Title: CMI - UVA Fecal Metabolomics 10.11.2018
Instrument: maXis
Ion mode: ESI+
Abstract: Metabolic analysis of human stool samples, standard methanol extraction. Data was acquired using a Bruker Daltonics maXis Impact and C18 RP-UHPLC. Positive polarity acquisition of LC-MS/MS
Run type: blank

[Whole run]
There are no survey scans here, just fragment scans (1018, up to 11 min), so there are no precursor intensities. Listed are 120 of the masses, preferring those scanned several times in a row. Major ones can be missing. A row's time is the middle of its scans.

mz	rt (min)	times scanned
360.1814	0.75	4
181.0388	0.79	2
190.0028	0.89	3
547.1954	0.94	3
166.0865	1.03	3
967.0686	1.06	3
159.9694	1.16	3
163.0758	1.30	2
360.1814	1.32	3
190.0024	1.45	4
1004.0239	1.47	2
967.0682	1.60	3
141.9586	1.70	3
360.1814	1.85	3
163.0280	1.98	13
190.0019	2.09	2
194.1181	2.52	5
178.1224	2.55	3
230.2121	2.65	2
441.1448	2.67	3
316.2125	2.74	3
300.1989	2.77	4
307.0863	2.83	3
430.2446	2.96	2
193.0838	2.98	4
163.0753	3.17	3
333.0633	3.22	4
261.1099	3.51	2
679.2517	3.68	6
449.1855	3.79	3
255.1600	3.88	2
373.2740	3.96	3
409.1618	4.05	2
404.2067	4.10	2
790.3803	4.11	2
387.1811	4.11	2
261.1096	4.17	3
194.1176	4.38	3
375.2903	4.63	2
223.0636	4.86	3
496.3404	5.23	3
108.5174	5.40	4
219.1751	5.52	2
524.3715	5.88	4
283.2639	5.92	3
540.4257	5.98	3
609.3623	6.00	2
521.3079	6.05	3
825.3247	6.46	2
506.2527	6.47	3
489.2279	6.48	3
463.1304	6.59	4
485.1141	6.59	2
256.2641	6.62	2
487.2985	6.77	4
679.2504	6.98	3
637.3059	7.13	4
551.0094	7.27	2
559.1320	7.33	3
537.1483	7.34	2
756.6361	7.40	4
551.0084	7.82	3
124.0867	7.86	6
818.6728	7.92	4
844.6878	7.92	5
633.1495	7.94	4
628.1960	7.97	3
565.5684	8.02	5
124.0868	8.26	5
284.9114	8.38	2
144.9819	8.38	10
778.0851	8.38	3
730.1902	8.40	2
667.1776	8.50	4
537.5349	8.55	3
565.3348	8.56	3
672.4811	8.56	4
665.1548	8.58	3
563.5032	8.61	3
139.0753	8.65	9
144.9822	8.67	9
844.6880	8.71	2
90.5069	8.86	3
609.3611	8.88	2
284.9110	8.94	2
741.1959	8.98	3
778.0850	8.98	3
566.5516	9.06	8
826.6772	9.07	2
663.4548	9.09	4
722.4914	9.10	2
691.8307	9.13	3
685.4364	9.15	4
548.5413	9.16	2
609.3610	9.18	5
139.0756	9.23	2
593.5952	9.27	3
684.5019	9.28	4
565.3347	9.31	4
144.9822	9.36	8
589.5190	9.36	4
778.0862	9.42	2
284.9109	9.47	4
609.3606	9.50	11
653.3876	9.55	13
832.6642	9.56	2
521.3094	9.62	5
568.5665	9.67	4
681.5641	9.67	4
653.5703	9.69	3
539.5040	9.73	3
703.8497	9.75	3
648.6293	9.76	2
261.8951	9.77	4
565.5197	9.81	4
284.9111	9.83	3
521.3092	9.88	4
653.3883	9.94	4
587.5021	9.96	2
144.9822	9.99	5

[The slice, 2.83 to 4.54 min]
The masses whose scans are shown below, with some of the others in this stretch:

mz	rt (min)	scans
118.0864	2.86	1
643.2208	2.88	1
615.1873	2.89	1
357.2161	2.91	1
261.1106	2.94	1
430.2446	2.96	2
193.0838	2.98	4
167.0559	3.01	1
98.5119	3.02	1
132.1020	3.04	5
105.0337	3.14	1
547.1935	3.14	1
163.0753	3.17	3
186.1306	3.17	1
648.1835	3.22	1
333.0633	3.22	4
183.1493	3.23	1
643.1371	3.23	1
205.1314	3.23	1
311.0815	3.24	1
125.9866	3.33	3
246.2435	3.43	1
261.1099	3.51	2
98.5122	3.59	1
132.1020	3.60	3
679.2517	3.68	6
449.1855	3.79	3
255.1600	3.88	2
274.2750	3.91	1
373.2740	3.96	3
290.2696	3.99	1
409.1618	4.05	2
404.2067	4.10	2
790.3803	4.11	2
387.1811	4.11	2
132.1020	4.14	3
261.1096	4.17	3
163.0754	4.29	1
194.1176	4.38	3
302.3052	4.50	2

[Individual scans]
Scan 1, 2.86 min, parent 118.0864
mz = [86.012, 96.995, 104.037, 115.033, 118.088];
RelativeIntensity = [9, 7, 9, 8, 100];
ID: Composition C5H12NO2+; not identified further.

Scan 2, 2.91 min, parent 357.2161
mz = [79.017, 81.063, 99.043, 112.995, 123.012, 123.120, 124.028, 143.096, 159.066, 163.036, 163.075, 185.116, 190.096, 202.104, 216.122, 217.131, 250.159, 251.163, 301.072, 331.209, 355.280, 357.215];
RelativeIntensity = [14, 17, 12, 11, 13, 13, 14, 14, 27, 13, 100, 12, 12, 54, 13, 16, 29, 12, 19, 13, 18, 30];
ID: No annotation.

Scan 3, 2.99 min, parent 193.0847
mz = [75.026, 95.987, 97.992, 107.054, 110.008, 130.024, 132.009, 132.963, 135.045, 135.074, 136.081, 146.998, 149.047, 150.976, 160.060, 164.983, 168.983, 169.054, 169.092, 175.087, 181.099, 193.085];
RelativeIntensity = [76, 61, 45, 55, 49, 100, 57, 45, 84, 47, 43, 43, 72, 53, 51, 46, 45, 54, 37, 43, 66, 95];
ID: Composition C9H14NaO3+; not identified further. Another ion of the same compound would help confirm this. Much of the strong signal is not assigned to this ion.

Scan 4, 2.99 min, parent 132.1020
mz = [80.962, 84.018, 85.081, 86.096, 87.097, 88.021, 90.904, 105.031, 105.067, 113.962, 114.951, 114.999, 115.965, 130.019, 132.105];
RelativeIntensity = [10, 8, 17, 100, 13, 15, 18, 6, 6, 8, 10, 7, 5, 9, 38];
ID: Likely formula C6H13NO2 ([M+H]+, ion C6H14NO2+). Estimated probability 0.91. Class: Carboxylic acids and derivatives.
Structure candidates for C6H13NO2 [M+H]+, most likely first: Leucine, CC(C)CC(N)C(=O)O (15%) | Isoleucine, CCC(C)C(N)C(=O)O (5%) | not listed (80%)
Peaks: 86.096 C5H12N+

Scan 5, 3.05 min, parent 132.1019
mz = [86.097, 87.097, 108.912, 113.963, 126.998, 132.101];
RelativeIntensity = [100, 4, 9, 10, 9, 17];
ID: Likely formula C6H13NO2 ([M+H]+, ion C6H14NO2+). Estimated probability 0.95. Class: Carboxylic acids and derivatives.
Structure candidates for C6H13NO2 [M+H]+, most likely first: Leucine, CC(C)CC(N)C(=O)O (34%) | Isoleucine, CCC(C)C(N)C(=O)O (3%) | not listed (63%)
Peaks: 132.101 precursor | 86.097 C5H12N+

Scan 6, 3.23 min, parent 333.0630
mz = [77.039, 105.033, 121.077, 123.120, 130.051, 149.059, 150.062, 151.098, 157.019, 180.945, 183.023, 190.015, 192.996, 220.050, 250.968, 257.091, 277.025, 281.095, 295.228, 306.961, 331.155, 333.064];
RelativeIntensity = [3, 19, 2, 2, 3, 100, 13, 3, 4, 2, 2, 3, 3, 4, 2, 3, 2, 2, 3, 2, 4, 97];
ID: Tentatively Sulfadimethoxine, COc1cc(NS(=O)(=O)c2ccc(N)cc2)nc(OC)n1 (C12H14N4O4S, [M+Na]+). Another ion of the same compound would help confirm this. Estimated probability 0.51.
Peaks: 333.064 precursor | 149.059 C9H9O2+ | 105.033 C7H5O+

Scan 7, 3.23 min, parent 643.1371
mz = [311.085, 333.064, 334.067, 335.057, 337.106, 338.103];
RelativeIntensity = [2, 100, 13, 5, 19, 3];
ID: Appears at about the same time as scan 6, and together they fit one molecule, C12H14N4O4S, as [M+Na]+ there and [2M+Na]+ here. So this ion is probably C24H28N8NaO8S2+.

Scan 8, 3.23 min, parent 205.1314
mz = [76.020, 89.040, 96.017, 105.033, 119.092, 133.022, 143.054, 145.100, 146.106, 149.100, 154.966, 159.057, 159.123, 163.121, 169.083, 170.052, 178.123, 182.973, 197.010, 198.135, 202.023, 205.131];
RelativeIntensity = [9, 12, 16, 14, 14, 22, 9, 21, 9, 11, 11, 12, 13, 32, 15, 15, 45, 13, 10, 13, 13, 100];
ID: Composition C10H18N2NaO+; not identified further. Another ion of the same compound would help confirm this. Much of the strong signal is not assigned to this ion.

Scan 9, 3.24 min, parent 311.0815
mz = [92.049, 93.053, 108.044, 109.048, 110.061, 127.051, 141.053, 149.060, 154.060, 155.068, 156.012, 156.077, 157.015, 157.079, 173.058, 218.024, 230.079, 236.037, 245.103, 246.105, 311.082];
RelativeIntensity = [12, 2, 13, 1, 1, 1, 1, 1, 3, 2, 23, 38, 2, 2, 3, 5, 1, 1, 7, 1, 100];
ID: Comes out with scan 6, and together they fit one molecule, C12H14N4O4S, as [M+Na]+ there and [M+H]+ here. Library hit: Sulfadimethoxine; C12H14N4O4S; [M+H]+; COc1cc(NS(=O)(=O)c2ccc(N)cc2)nc(OC)n1. The isomer Sulfadoxine (COc1ncnc(NS(=O)(=O)c2ccc(N)cc2)c1OC) fits about as well.
Peaks: 311.082 precursor | 245.103 C12H13N4O2+ | 218.024 C6H8N3O4S+ | 156.077 C6H10N3O2+ | 156.012 C6H6NO2S+ | 127.051 C5H7N2O2+ | 110.061 C6H8NO+ | 108.044 C6H6NO+ | 92.049 C6H6N+

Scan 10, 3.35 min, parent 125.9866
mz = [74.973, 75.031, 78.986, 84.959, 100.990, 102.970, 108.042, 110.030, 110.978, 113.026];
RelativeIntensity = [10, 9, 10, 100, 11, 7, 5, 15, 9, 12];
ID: Reads as calcium adduct ion (CaC3H4NO2+). This scan alone may not settle the call. Estimated probability 0.79.

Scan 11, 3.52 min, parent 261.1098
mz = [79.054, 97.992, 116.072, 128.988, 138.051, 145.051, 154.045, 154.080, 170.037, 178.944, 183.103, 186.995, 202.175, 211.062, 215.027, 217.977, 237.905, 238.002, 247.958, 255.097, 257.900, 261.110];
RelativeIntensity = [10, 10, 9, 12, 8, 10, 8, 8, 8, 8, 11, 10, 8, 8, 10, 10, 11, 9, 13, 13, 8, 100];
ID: Tentative composition C13H18NaO4+. This scan alone may not settle the call.

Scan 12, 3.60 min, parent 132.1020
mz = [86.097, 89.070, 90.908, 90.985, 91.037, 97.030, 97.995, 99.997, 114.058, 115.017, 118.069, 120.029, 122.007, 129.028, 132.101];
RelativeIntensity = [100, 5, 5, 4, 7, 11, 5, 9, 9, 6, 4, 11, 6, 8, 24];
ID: Likely formula C6H13NO2 ([M+H]+, ion C6H14NO2+). Estimated probability 0.93. Class: Carboxylic acids and derivatives.
Peaks: 132.101 precursor | 86.097 C5H12N+

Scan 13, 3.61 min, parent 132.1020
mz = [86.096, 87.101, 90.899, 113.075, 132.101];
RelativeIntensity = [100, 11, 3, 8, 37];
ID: Likely formula C6H13NO2 ([M+H]+, ion C6H14NO2+). Estimated probability 0.99.
Structure candidates for C6H13NO2 [M+H]+, most likely first: 2-(propylamino)propanoic acid, CCCNC(C)C(=O)O (8%) | Leucine, CC(C)CC(N)C(=O)O (8%) | not listed (84%)
Peaks: 132.101 precursor | 86.096 C5H12N+

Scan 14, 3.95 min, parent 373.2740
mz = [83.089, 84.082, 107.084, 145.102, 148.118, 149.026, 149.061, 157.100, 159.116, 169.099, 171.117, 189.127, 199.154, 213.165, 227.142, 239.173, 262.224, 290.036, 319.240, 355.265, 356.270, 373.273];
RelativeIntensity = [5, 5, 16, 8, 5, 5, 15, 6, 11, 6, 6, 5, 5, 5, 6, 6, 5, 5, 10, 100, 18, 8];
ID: Composition C24H37O3+; not identified further. Estimated probability 1.00.
Peaks: 373.273 precursor | 355.265 C24H35O2+ | 227.142 C16H19O+ | 213.165 C16H21+ | 189.127 C13H17O+ | 171.117 C13H15+ | 159.116 C12H15+ | 157.100 C12H13+ | 149.061 C9H9O2+ | 145.102 C11H13+

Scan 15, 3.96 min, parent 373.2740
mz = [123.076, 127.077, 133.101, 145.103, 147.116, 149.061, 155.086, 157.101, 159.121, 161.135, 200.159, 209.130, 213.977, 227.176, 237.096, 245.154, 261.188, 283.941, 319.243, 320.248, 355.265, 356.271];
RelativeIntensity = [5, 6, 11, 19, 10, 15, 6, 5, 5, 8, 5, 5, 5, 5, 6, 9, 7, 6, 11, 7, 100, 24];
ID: Composition C24H37O3+; not identified further. Estimated probability 1.00.
Peaks: 356.271 C24H36O2+• | 355.265 C24H35O2+ | 319.243 C24H31+ | 245.154 C16H21O2+ | 157.101 C12H13+ | 155.086 C12H11+ | 149.061 C9H9O2+ | 147.116 C11H15+ | 145.103 C11H13+ | 133.101 C10H13+

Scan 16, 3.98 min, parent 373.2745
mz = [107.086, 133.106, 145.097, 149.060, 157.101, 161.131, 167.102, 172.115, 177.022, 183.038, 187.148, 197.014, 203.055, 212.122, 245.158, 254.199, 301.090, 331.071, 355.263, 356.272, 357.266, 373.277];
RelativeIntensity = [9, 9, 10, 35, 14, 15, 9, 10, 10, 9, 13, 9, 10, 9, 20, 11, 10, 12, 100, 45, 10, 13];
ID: Composition C24H37O3+; not identified further. Estimated probability 0.99.
Structure candidates for C24H40O5 [M+H-2H2O]+, most likely first: cholic acid, CC(CCC(=O)O)C1CCC2C3C(O)CC4CC(O)CCC4(C)C3CC(O)C12C (10%) | not listed (90%)
Peaks: 373.277 precursor | 356.272 C24H36O2+• | 355.263 C24H35O2+ | 187.148 C14H19+ | 157.101 C12H13+ | 149.060 C9H9O2+ | 107.086 C8H11+

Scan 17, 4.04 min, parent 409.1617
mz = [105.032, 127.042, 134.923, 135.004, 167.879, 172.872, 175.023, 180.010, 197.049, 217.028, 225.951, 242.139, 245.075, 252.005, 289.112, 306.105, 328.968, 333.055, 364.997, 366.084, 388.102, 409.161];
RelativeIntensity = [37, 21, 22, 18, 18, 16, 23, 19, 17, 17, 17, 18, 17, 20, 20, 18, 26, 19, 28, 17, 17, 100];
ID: Tentative composition C22H26NaO6+. This scan alone may not settle the call. Much of the strong signal is not assigned to this ion.

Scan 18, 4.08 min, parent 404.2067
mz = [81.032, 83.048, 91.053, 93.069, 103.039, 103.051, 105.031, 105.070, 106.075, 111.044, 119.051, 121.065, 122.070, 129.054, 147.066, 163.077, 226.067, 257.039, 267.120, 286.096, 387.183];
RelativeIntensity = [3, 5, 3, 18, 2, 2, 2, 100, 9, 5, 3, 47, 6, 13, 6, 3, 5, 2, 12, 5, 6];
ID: Likely formula C22H26O6 ([M+NH4]+, ion C22H30NO6+). Estimated probability 0.92.
Structure candidates for C22H26O6 [M+NH4]+, most likely first: Cc1ccc(C2OC3COC(c4ccc(C)cc4)OC3C(C(O)CO)O2)cc1 (47%) | Cc1ccc(C2OCC(C(O)C(O)C3COC(c4ccc(C)cc4)O3)O2)cc1 (9%) | Cc1ccccc1C1OC2COC(c3ccccc3C)OC2C(C(O)CO)O1 (4%) | Cc1ccc(C2OCC(C3OC(c4ccc(C)cc4)OC3C(O)CO)O2)cc1 (3%) | not listed (37%)
Peaks: 387.183 C22H27O6+ | 147.066 C6H11O4+ | 129.054 C6H9O3+ | 121.065 C8H9O+ | 111.044 C6H7O2+ | 105.070 C8H9+ | 93.069 C7H9+ | 83.048 C5H7O+

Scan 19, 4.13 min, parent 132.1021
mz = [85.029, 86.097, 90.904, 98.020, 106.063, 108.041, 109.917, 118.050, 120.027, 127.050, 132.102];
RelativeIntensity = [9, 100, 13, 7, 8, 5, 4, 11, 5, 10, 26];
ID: Likely formula C6H13NO2 ([M+H]+, ion C6H14NO2+). Estimated probability 0.99.
Structure candidates for C6H13NO2 [M+H]+, most likely first: Isoleucine, CCC(C)C(N)C(=O)O (18%) | Leucine, CC(C)CC(N)C(=O)O (5%) | not listed (77%)
Peaks: 132.102 precursor | 86.097 C5H12N+

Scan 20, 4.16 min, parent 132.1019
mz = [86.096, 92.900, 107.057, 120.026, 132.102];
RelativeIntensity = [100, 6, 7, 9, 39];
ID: Likely formula C6H13NO2 ([M+H]+, ion C6H14NO2+). Estimated probability 0.97.
Peaks: 132.102 precursor | 86.096 C5H12N+

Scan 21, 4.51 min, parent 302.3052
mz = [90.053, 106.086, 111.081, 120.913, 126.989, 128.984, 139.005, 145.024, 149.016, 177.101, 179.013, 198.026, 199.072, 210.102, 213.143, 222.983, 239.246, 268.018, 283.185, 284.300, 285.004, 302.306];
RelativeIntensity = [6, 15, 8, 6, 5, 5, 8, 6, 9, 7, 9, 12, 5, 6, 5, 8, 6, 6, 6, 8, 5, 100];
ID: Tentative composition C18H40NO2+.

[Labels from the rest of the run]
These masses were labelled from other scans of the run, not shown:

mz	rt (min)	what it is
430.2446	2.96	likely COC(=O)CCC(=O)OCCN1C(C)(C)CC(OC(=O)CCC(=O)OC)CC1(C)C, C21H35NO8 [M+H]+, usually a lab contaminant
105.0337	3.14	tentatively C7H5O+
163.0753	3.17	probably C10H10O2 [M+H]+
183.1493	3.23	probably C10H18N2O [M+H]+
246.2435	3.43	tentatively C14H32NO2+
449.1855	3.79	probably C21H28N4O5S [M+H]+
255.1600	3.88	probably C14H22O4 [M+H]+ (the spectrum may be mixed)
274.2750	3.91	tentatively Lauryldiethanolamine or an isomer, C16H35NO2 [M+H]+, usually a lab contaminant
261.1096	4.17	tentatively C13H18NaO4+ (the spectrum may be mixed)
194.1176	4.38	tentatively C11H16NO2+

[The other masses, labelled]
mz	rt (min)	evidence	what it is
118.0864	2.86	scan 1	probably C5H12NO2+
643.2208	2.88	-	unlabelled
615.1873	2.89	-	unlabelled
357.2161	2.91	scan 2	unlabelled
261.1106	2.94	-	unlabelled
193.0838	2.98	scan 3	probably C9H14NaO3+ (the spectrum may be mixed)
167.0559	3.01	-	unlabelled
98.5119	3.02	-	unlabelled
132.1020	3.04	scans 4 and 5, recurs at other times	probably C6H13NO2 [M+H]+ (perhaps background, or a peak's tail)
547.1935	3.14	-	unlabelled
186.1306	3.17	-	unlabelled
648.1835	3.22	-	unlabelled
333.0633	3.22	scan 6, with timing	probably [M+Na]+ of the molecule that gives 311.0815 (putatively Sulfadimethoxine or an isomer), often an added standard
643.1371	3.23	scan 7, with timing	probably [2M+Na]+ of the molecule that gives 311.0815 (putatively Sulfadimethoxine or an isomer), often an added standard
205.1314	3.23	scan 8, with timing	probably [M+Na]+ of the molecule that gives 183.1493 (C10H18N2O)
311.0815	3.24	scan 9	putatively Sulfadimethoxine or an isomer, C12H14N4O4S [M+H]+, often an added standard
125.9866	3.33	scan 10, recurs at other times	probably a calcium adduct ion (perhaps background, or a peak's tail)
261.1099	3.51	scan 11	tentatively C13H18NaO4+
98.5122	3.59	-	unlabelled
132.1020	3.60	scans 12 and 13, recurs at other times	probably C6H13NO2 [M+H]+ (perhaps background, or a peak's tail)
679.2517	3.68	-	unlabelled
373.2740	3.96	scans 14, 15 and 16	C24H37O3+
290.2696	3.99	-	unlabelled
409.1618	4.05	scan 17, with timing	probably [M+Na]+ of the molecule that gives 404.2067 (C22H26O6)
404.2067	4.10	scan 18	probably C22H26O6 [M+NH4]+
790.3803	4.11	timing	probably [2M+NH4]+ of the molecule that gives 404.2067 (C22H26O6)
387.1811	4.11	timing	probably [M+H]+ of the molecule that gives 404.2067 (C22H26O6)
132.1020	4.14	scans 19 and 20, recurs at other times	probably C6H13NO2 [M+H]+ (perhaps background, or a peak's tail)
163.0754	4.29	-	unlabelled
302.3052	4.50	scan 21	tentatively C18H40NO2+

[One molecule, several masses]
- At 3.23 min, 2 masses probably come from one molecule, C10H18N2O: 183.1493 [M+H]+ and 205.1314 [M+Na]+.
- At 3.24 min, 3 masses probably come from one molecule, putatively Sulfadimethoxine or an isomer (C12H14N4O4S), often an added standard: 311.0815 [M+H]+, 333.0633 [M+Na]+ and 643.1371 [2M+Na]+.
- At 4.10 min, 4 masses probably come from one molecule, C22H26O6: 404.2067 [M+NH4]+, 387.1811 [M+H]+, 409.1618 [M+Na]+ and 790.3803 [2M+NH4]+.